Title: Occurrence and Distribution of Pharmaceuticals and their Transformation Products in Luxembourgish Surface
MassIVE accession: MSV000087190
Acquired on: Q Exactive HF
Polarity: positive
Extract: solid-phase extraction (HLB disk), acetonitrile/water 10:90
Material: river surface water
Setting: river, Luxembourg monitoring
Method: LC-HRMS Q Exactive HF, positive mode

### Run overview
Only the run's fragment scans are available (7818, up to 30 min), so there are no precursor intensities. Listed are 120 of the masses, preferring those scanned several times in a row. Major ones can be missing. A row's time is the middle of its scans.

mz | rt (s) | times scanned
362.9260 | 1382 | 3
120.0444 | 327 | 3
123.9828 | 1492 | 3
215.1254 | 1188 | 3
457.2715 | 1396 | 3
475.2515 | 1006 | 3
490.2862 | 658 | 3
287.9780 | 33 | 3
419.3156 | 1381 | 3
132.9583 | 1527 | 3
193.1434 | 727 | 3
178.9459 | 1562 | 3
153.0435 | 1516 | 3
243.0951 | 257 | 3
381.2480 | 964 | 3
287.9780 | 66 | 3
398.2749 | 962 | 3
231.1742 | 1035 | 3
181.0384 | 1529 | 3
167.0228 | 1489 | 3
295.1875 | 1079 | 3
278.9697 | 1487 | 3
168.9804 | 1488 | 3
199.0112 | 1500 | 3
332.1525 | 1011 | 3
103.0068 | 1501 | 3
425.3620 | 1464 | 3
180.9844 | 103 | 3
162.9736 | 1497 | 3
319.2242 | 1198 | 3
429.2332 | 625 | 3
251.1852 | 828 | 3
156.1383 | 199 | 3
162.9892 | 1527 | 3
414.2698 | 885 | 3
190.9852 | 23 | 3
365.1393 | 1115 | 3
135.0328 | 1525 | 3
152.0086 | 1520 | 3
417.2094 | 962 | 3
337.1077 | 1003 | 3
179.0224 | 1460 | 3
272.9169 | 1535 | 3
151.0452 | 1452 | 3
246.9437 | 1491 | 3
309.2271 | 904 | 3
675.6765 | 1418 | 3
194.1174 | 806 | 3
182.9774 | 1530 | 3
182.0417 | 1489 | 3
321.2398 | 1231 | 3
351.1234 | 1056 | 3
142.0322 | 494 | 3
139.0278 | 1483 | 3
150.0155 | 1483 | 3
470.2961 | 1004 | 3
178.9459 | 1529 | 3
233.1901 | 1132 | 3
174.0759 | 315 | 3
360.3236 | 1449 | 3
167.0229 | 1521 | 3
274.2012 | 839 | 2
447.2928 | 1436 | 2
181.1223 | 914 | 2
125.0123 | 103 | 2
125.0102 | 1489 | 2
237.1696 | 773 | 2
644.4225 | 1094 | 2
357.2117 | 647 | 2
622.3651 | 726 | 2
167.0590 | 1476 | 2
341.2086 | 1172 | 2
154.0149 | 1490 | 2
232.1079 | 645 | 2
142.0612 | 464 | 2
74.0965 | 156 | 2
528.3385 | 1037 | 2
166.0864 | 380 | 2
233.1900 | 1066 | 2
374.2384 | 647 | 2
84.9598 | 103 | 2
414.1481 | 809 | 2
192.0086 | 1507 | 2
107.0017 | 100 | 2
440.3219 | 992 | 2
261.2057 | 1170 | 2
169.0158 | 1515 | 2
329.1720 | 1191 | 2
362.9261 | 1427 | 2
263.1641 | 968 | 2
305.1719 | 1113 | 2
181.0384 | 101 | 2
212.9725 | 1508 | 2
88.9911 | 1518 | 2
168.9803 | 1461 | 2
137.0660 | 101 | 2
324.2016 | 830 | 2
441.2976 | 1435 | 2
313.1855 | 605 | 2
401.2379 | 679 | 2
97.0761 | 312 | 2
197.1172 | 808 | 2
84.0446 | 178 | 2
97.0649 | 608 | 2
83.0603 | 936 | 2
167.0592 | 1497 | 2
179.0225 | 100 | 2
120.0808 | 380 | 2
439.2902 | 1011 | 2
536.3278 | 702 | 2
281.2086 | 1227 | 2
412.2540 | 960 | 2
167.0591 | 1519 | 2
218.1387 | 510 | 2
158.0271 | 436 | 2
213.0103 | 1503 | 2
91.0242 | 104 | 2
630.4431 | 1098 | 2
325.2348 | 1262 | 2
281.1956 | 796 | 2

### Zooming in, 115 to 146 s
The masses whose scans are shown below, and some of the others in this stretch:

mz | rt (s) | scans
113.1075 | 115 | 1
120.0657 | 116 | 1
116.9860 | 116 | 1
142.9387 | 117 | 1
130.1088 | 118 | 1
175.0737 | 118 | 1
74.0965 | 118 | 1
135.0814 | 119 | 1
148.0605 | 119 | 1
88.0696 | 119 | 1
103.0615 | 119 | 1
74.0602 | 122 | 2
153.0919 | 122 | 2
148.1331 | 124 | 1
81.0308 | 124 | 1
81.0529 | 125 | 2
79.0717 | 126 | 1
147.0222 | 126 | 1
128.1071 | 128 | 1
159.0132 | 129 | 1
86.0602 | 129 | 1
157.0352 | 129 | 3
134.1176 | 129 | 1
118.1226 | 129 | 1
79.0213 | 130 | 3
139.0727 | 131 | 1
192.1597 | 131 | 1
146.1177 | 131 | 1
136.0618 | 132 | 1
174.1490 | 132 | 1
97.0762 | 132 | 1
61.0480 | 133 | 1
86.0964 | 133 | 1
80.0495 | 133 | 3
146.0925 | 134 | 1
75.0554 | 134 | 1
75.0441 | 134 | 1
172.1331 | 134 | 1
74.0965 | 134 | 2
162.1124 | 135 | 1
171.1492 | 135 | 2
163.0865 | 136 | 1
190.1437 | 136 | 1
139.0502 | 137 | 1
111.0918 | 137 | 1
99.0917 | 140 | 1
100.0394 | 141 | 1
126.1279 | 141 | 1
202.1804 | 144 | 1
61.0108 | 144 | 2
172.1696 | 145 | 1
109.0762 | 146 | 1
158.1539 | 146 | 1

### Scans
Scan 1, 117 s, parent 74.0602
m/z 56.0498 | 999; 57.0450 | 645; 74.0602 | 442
Likely formula C3H7NO ([M+H]+, ion C3H8NO+).
Peaks: 74.0602: C3H8NO+ (precursor) | 56.0498: C3H6N+ (H2O lost)

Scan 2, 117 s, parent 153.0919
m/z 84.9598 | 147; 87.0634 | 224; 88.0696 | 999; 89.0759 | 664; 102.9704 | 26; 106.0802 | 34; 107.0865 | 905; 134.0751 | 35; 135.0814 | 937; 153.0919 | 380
Neutral losses: H2O to 135.0814, CH2O2 to 107.0865, CH2O2 + H2O to 89.0759. Formula: undetermined. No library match.

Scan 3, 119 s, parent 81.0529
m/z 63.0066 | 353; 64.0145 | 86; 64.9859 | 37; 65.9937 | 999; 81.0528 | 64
Best ion formula, uncertain: C5H6N+. The selected precursor is its M+1 isotope peak.

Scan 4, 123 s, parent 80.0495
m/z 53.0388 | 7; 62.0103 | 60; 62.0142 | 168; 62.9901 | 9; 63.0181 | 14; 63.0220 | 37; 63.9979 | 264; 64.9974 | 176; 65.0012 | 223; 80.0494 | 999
Best ion formula, uncertain: C5H6N+.

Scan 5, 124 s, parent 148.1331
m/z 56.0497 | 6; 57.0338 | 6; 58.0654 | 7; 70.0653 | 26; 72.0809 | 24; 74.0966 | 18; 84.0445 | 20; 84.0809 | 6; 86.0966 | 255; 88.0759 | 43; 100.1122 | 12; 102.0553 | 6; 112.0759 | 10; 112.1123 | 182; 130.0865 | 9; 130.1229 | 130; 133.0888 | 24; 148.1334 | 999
Likely formula C7H17NO2 ([M+H]+, ion C7H18NO2+).
Peaks: 148.1334: C7H18NO2+ (precursor) | 130.1229: C7H16NO+ (H2O lost) | 112.1123: C7H14N+ (2 H2O lost) | 100.1122: C6H14N+ (CH4O2 lost) | 88.0759: C4H10NO+ (C3H8O lost) | 86.0966: C5H12N+ (C2H6O2 lost) | 74.0966: C4H12N+ (C3H6O2 lost) | 72.0809: C4H10N+ (C3H8O2 lost) | 70.0653: C4H8N+
Chance of each structure for C7H17NO2 [M+H]+: 3-[methyl(propyl)amino]propane-1,2-diol, CCCN(C)CC(O)CO 0.45 | not listed 0.55

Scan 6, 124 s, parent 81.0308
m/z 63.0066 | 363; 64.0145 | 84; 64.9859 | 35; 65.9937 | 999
Best ion formula, uncertain: C3H6NaO+. Another ion of the same compound would help confirm this.

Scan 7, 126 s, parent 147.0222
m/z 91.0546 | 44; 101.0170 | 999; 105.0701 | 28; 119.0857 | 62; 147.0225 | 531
[M+H]+ of C4H6N2O2S; best candidate, uncertain: 2-Aminothiazoline-4-carboxylic acid, NC1=NC(C(=O)O)CS1.
Peaks: 147.0225: C4H7N2O2S+ (precursor) | 101.0170: C3H5N2S+ (CH2O2 lost)
Chance of each structure for C4H6N2O2S [M+H]+: 2-Aminothiazoline-4-carboxylic acid, NC1=NC(C(=O)O)CS1 0.60 | 2-sulfanylideneimidazolidine-4-carboxylic acid, O=C(O)C1CNC(=S)N1 0.07 | 2-amino-3-isothiocyanatopropanoic acid, NC(CN=C=S)C(=O)O 0.04 | not listed 0.29

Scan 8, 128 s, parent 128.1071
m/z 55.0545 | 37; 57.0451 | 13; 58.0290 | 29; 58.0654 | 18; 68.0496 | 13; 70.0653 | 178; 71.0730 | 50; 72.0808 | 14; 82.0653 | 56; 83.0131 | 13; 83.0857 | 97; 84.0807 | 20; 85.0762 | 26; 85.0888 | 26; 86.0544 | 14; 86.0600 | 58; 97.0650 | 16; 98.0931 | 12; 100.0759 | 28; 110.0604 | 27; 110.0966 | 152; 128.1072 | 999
Ion formula C7H14NO+; adduct and structure open.
Peaks: 128.1072: C7H14NO+ (precursor) | 110.0966: C7H12N+ (H2O lost) | 100.0759: C5H10NO+ (C2H4 lost) | 97.0650: C6H9O+ (CH5N lost) | 86.0600: C4H8NO+ (C3H6 lost) | 84.0807: C5H10N+ (C2H4O lost) | 83.0857: C6H11+ (CH3NO lost) | 82.0653: C5H8N+ (C2H6O lost) | 72.0808: C4H10N+ (C3H4O lost) | 70.0653: C4H8N+ (C3H6O lost) | 68.0496: C4H6N+ (C3H8O lost) | 58.0654: C3H8N+ (C4H6O lost) | 58.0290: C2H4NO+ (C5H10 lost) | 55.0545: C4H7+ (C3H7NO lost)

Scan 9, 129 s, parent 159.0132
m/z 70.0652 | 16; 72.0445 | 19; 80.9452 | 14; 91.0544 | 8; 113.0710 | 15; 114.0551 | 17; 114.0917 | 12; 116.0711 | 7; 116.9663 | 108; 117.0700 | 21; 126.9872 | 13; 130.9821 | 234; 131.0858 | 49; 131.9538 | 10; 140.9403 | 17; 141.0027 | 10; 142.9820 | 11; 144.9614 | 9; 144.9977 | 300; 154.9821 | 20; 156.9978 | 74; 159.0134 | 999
Neutral losses: C2H4 to 130.9821, C3H6 to 116.9663. Formula: undetermined. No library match.

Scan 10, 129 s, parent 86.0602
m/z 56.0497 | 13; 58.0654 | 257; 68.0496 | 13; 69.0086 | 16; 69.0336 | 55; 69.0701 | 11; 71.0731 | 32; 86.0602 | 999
Ion formula C4H8NO+; adduct and structure open.
Peaks: 86.0602: C4H8NO+ (precursor) | 69.0336: C4H5O+ (NH3 lost) | 68.0496: C4H6N+ (H2O lost) | 58.0654: C3H8N+ (CO lost) | 56.0497: C3H6N+ (CH2O lost)

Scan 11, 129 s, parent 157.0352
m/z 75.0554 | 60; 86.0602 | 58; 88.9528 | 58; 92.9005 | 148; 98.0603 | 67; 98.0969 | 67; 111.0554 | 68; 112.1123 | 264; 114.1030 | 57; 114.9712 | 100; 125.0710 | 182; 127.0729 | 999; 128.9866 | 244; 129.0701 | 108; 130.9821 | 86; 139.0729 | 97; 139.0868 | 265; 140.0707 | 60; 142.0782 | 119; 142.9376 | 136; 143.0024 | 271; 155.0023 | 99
Best ion formula, uncertain: C4H13O2S2+. Another ion of the same compound would help confirm this.

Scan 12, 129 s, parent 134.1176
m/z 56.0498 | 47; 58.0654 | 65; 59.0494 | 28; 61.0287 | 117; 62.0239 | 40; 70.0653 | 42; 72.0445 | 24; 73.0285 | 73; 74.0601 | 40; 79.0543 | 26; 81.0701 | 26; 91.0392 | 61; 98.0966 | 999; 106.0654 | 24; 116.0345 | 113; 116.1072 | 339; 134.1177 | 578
[M+H]+ of C6H15NO2. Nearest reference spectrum Diisopropanolamine, CC(O)CNCC(C)O; the fit is partial, so an isomer is as likely.
Peaks: 134.1177: C6H16NO2+ (precursor) | 116.1072: C6H14NO+ (H2O lost) | 98.0966: C6H12N+ (2 H2O lost) | 81.0701: C6H9+ (2 H2O + NH3 lost) | 70.0653: C4H8N+ | 59.0494: C3H7O+ (C3H9NO lost) | 58.0654: C3H8N+ (C3H8O2 lost) | 56.0498: C3H6N+

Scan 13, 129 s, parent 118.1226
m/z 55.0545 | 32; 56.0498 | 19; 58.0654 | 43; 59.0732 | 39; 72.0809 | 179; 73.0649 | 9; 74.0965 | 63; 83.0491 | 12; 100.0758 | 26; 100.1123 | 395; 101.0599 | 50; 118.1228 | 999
Likely formula C6H15NO ([M+H]+, ion C6H16NO+).
Peaks: 118.1228: C6H16NO+ (precursor) | 100.1123: C6H14N+ (H2O lost) | 74.0965: C4H12N+ (C2H4O lost) | 72.0809: C4H10N+ (C2H6O lost) | 58.0654: C3H8N+ (C3H8O lost) | 56.0498: C3H6N+ | 55.0545: C4H7+
Chance of each structure for C6H15NO [M+H]+: N,N-Diethylethanolamine, CCN(CC)CCO 0.37 | 3-(ethylamino)butan-2-ol, CCNC(C)C(C)O 0.07 | not listed 0.56

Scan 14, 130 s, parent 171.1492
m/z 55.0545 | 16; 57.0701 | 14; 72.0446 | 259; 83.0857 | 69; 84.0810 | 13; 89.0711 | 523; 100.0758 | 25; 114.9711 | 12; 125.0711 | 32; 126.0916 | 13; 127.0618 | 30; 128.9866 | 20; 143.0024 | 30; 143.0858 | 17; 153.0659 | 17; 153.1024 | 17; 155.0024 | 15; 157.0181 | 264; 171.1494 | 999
[M+H]+ of C9H18N2O; best candidate, uncertain: 3-Cyclohexyl-1,1-dimethylurea, CN(C)C(=O)NC1CCCCC1.
Peaks: 171.1494: C9H19N2O+ (precursor) | 100.0758: C5H10NO+ (C4H9N lost) | 89.0711: C3H9N2O+ (C6H10 lost) | 83.0857: C6H11+ (C3H8N2O lost) | 72.0446: C3H6NO+ (C6H13N lost)
Chance of each structure for C9H18N2O [M+H]+: 3-Cyclohexyl-1,1-dimethylurea, CN(C)C(=O)NC1CCCCC1 0.51 | not listed 0.49

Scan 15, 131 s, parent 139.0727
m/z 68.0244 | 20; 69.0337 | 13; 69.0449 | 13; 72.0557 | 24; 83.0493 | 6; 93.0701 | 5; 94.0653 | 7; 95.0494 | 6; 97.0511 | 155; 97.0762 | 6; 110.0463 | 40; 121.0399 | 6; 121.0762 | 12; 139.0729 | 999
Ion formula C6H12NaO2+; adduct and structure open. Another ion of the same compound would help confirm this.

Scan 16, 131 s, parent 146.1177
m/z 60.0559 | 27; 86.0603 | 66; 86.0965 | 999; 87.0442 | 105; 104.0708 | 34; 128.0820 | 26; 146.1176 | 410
Ion formula C7H16NO2+; adduct and structure open.
Peaks: 146.1176: C7H16NO2+ (precursor) | 87.0442: C4H7O2+ (C3H9N lost) | 86.0965: C5H12N+ (C2H4O2 lost) | 86.0603: C4H8NO+ (C3H8O lost)

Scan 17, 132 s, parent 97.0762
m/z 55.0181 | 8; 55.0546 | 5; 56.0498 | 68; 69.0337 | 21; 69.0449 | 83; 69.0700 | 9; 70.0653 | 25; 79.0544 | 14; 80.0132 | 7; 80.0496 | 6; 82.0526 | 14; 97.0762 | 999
Best ion formula, uncertain: C5H9N2+.
Peaks: 97.0762: C5H9N2+ (precursor) | 80.0496: C5H6N+ (NH3 lost) | 70.0653: C4H8N+ (HCN lost) | 69.0449: C3H5N2+ (C2H4 lost) | 56.0498: C3H6N+ (C2H3N lost) | 55.0546: C4H7+ (CH2N2 lost)

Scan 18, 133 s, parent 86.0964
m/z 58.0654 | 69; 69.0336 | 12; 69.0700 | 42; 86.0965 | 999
Ion formula C5H12N+; adduct and structure open. Possibly formed in the source.
Peaks: 86.0965: C5H12N+ (precursor) | 69.0700: C5H9+ (NH3 lost) | 58.0654: C3H8N+ (C2H4 lost)

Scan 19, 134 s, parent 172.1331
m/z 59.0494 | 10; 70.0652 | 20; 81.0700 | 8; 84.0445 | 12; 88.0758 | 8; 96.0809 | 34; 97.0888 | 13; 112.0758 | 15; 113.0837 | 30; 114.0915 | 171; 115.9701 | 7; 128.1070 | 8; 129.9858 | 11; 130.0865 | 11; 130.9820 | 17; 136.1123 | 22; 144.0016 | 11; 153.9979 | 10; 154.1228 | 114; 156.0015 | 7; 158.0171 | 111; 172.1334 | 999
Ion formula C9H18NO2+; adduct and structure open.
Peaks: 172.1334: C9H18NO2+ (precursor) | 154.1228: C9H16NO+ (H2O lost) | 136.1123: C9H14N+ (2 H2O lost) | 130.0865: C6H12NO2+ (C3H6 lost) | 128.1070: C7H14NO+ (C2H4O lost) | 114.0915: C6H12NO+ (C3H6O lost) | 112.0758: C6H10NO+ (C3H8O lost) | 96.0809: C6H10N+ (C3H8O2 lost) | 88.0758: C4H10NO+ (C5H8O lost) | 84.0445: C4H6NO+ (C5H12O lost) | 81.0700: C6H9+ (C3H9NO2 lost) | 70.0652: C4H8N+ | 59.0494: C3H7O+

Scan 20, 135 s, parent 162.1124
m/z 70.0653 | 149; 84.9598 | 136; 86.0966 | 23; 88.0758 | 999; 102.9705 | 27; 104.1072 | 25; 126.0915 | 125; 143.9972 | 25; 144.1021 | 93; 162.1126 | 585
Ion formula C7H16NO3+; adduct and structure open. Likely class: Carboxylic acids and derivatives.
Peaks: 162.1126: C7H16NO3+ (precursor) | 144.1021: C7H14NO2+ (H2O lost) | 126.0915: C7H12NO+ (2 H2O lost) | 88.0758: C4H10NO+ (C3H6O2 lost) | 70.0653: C4H8N+ (C3H8O3 lost)

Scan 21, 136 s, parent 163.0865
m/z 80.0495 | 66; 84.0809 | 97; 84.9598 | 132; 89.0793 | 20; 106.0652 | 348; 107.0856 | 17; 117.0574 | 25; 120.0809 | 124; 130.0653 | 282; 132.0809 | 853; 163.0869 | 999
Ion formula C9H11N2O+; adduct and structure open.

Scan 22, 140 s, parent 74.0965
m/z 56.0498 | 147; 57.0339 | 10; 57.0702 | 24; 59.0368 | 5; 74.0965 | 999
Best ion formula, uncertain: C4H12N+.

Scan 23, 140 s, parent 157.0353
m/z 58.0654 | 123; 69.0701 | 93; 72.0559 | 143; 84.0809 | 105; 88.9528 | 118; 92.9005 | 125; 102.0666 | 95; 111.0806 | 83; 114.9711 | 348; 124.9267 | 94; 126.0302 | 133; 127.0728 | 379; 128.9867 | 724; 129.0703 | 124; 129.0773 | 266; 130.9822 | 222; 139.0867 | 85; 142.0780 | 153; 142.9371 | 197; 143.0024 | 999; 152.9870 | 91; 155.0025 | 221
Formula: undetermined. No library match.

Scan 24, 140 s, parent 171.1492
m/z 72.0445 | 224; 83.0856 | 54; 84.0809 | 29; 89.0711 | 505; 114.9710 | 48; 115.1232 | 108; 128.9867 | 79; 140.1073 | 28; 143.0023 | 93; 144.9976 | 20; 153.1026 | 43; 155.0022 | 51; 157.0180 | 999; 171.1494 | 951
Best ion formula, uncertain: C9H19N2O+.

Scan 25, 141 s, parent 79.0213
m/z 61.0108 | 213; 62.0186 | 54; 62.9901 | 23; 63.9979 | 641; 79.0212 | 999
Best structure, with high confidence: Dimethyl sulfoxide, C[S+](C)[O-] (C2H6OS, [M+H]+).
Peaks: 79.0212: C2H7OS+ (precursor) | 61.0108: C2H5S+ (H2O lost)
Chance of each structure for C2H6OS [M+H]+: Dimethyl sulfoxide, C[S+](C)[O-] 0.90 | not listed 0.10

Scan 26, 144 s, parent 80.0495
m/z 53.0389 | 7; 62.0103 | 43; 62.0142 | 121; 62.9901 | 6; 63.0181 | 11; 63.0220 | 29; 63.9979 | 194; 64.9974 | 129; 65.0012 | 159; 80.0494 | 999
Best ion formula, uncertain: C5H6N+.

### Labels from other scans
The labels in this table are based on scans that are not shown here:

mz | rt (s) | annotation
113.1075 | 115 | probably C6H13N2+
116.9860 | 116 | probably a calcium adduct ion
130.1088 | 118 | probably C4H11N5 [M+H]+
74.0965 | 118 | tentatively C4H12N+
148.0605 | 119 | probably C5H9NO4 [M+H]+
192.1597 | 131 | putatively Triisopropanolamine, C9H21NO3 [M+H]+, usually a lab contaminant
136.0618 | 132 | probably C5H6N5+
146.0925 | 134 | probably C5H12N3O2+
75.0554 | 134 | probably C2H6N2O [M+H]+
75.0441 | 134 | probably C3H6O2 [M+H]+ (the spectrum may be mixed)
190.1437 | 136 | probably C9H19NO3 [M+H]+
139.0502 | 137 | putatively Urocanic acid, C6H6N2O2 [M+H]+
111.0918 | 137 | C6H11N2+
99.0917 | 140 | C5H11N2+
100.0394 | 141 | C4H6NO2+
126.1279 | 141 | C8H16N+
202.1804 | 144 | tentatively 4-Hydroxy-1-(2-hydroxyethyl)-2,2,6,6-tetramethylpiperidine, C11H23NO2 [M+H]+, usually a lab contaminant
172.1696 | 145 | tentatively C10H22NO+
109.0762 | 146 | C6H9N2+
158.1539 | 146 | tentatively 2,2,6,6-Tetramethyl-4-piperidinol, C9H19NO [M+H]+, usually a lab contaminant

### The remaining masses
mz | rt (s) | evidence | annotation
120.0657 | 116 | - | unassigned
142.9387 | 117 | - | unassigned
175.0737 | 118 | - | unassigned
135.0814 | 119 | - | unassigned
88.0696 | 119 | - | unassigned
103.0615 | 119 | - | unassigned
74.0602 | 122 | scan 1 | probably C3H7NO [M+H]+
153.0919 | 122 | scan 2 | unassigned
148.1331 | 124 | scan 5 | probably C7H17NO2 [M+H]+
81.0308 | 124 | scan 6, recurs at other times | tentatively C3H6NaO+ (perhaps background, or a peak's tail)
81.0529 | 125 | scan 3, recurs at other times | perhaps an isotope peak of C5H6N+ (perhaps background, or a peak's tail)
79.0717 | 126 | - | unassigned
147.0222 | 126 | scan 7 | tentatively 2-Aminothiazoline-4-carboxylic acid, C4H6N2O2S [M+H]+
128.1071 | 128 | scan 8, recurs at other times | C7H14NO+ (perhaps background, or a peak's tail)
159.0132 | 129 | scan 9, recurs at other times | unassigned (perhaps background, or a peak's tail)
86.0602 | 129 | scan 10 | C4H8NO+
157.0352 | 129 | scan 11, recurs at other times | tentatively C4H13O2S2+ (perhaps background, or a peak's tail)
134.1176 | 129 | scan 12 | tentatively Diisopropanolamine or an isomer, C6H15NO2 [M+H]+, usually a lab contaminant
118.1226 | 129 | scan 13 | probably C6H15NO [M+H]+
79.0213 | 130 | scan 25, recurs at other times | Dimethyl sulfoxide, C2H6OS [M+H]+, usually a lab contaminant (perhaps background, or a peak's tail)
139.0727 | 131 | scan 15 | probably C6H12NaO2+
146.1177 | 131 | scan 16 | C7H16NO2+
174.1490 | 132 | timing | probably [M+H-H2O]+ of the molecule that gives 192.1597 (putatively Triisopropanolamine), usually a lab contaminant
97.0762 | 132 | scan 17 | tentatively C5H9N2+
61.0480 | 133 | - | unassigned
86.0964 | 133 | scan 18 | C5H12N+
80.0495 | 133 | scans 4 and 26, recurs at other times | tentatively C5H6N+ (perhaps background, or a peak's tail)
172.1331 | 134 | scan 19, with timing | probably [M+H-H2O]+ of the molecule that gives 190.1437 (C9H19NO3)
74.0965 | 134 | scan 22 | tentatively C4H12N+
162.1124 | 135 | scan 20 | C7H16NO3+
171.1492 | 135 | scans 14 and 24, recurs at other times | tentatively 3-Cyclohexyl-1,1-dimethylurea, C9H18N2O [M+H]+ (perhaps background, or a peak's tail)
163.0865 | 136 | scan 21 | probably C9H11N2O+
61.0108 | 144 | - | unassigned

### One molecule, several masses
- At 131 s, 2 masses probably come from one molecule, putatively Triisopropanolamine (C9H21NO3), usually a lab contaminant: 192.1597 [M+H]+ and 174.1490 [M+H-H2O]+.
- At 136 s, 2 masses probably come from one molecule, C9H19NO3: 190.1437 [M+H]+ and 172.1331 [M+H-H2O]+.